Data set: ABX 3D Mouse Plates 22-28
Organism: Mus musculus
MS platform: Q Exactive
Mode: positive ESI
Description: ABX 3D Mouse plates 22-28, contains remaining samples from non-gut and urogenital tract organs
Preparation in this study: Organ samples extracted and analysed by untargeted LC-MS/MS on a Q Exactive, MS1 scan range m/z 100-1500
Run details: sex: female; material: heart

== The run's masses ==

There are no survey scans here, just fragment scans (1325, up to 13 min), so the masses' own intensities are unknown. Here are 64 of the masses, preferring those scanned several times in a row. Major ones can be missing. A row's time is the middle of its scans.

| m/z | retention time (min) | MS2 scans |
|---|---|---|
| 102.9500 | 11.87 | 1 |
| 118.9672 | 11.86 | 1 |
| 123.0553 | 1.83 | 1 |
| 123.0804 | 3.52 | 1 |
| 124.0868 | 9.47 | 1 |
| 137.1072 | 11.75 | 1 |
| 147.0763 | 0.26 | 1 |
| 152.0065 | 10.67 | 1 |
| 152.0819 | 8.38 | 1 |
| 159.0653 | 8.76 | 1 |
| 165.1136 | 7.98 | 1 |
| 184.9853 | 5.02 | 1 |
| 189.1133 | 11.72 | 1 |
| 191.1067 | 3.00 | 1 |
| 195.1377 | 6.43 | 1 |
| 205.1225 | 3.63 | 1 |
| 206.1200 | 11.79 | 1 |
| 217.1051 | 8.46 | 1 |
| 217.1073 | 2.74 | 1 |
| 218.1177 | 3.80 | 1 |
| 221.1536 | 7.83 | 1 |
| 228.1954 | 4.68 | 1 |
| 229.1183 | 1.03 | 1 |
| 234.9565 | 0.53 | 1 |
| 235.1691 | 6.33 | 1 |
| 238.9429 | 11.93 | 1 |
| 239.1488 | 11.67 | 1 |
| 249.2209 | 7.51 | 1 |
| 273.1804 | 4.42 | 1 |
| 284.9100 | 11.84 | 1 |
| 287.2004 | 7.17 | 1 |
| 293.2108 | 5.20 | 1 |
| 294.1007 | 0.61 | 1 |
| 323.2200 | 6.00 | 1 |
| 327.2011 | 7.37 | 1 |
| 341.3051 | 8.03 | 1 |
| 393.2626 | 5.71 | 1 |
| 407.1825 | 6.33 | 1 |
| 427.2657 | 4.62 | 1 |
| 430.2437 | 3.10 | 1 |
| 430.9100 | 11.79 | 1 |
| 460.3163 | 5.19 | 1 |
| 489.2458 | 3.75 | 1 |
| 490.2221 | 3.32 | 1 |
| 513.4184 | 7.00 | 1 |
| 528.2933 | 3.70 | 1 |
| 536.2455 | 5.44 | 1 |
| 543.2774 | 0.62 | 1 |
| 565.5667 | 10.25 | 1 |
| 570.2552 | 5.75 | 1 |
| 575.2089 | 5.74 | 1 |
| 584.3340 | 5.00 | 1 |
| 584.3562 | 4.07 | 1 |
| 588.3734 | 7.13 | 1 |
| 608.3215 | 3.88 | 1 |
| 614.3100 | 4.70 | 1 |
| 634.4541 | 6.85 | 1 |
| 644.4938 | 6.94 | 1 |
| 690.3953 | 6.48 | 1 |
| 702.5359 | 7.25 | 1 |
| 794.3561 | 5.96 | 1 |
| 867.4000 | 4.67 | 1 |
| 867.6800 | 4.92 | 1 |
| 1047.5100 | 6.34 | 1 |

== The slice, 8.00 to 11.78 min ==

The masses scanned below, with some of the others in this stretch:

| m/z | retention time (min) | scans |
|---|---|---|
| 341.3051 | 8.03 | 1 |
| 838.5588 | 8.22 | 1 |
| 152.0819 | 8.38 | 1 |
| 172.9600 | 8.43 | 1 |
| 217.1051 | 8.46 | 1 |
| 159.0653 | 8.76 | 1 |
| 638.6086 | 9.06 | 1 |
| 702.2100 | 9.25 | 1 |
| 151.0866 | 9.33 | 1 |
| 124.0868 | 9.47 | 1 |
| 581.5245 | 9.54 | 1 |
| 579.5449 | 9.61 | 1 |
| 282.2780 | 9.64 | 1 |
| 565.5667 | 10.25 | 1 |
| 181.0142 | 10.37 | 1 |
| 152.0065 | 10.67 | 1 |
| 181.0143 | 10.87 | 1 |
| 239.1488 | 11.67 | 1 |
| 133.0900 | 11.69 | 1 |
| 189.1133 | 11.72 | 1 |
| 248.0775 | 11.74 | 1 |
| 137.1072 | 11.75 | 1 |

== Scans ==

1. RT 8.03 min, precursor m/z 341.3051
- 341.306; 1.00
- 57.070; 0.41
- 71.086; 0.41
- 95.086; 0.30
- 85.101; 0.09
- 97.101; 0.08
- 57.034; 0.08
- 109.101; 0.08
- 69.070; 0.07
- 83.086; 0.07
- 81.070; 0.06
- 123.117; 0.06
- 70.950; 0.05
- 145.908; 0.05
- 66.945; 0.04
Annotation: Ion formula C21H41O3+; adduct and structure open. (p = 1.00) Likely class: Glycerolipids.

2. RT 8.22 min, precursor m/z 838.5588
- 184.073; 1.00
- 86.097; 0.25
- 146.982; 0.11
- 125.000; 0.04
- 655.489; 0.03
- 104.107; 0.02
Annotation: Ion formula C46H81NO10P+; adduct and structure open. (p = 0.97) Likely class: Glycerophospholipids.

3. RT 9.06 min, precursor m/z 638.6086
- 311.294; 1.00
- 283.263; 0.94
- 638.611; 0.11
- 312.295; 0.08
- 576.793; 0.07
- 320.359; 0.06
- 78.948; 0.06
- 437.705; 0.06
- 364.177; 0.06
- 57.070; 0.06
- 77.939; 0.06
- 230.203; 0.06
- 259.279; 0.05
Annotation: Ion formula C40H80NO4+; adduct and structure open. (p = 0.95)

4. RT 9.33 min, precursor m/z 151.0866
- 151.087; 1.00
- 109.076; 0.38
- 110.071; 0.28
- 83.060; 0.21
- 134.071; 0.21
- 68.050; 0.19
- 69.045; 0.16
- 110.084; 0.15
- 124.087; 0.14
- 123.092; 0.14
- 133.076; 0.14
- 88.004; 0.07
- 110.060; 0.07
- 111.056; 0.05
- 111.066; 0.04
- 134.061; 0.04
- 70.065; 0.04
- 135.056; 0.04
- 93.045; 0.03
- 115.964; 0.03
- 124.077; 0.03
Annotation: Likely formula C8H10N2O ([M+H]+, ion C8H11N2O+). (p = 0.97).
Ranked candidates for C8H10N2O [M+H]+: 4`-Aminoacetanilide, CC(=O)Nc1ccc(N)cc1 (0.27); 3-Aminoacetanilide, CC(=O)Nc1cccc(N)c1 (0.08); 2-Acetyl-3,5-dimethylpyrazine, CC(=O)c1ncc(C)nc1C (0.05); 2-Acetyl-3,6-dimethylpyrazine, CC(=O)c1nc(C)cnc1C (0.04); other (0.56)

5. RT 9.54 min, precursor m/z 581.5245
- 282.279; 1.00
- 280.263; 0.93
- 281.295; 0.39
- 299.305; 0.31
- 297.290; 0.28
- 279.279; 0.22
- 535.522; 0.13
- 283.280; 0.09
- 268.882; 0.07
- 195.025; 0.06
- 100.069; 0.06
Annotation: Tentative composition C35H69N2O4+. (p = 0.72)

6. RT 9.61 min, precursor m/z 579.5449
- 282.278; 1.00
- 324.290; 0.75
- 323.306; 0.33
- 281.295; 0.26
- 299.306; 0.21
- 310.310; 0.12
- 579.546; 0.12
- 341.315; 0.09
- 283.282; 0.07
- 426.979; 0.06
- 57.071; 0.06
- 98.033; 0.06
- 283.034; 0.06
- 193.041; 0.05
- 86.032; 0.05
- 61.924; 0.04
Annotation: Likely formula C36H70N2O3 ([M+H]+, ion C36H71N2O3+). (p = 0.96). Likely class: Fatty Acyls.
Ranked candidates for C36H70N2O3 [M+H]+: CCCCCCCCCCCCCCCC(=O)NCCN(C(C)=O)C(=O)CCCCCCCCCCCCCCC (in silico) (0.22); other (0.78)

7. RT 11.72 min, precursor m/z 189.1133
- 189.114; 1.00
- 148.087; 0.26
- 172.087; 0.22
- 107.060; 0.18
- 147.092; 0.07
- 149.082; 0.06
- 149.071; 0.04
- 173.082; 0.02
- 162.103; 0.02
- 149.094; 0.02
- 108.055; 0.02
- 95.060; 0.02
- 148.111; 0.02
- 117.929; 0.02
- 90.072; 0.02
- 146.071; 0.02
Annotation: Ion formula C10H13N4+; adduct and structure open. (p = 1.00)

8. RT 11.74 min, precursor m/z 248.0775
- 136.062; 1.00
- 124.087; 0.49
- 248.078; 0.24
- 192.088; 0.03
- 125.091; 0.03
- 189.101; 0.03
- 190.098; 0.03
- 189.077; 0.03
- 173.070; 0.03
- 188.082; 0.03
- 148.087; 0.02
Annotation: Best formula C10H9N5O3 as [M+H]+; not identified further.

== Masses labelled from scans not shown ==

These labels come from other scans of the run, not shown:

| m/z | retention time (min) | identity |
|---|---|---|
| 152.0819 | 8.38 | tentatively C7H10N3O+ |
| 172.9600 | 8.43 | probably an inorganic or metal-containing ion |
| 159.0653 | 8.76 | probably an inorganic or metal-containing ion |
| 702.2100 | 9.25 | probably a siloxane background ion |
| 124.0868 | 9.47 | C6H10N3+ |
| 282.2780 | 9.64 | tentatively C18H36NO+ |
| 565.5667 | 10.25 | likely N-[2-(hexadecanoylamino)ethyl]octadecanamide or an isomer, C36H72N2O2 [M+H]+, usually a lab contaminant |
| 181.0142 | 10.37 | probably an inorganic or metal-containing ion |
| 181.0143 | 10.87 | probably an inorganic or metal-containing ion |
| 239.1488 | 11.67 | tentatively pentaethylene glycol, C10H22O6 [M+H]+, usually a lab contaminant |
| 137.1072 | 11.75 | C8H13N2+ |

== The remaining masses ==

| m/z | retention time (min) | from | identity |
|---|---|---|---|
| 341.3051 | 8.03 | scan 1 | C21H41O3+ |
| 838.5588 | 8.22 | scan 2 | C46H81NO10P+ |
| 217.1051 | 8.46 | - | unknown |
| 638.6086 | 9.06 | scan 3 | C40H80NO4+ |
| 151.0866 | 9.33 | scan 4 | probably C8H10N2O [M+H]+ |
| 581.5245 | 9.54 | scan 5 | tentatively C35H69N2O4+ |
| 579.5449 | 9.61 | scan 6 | probably C36H70N2O3 [M+H]+ |
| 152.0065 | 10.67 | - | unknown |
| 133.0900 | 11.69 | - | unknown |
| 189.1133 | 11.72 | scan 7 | C10H13N4+ |
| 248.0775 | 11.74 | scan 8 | probably C10H9N5O3 [M+H]+ |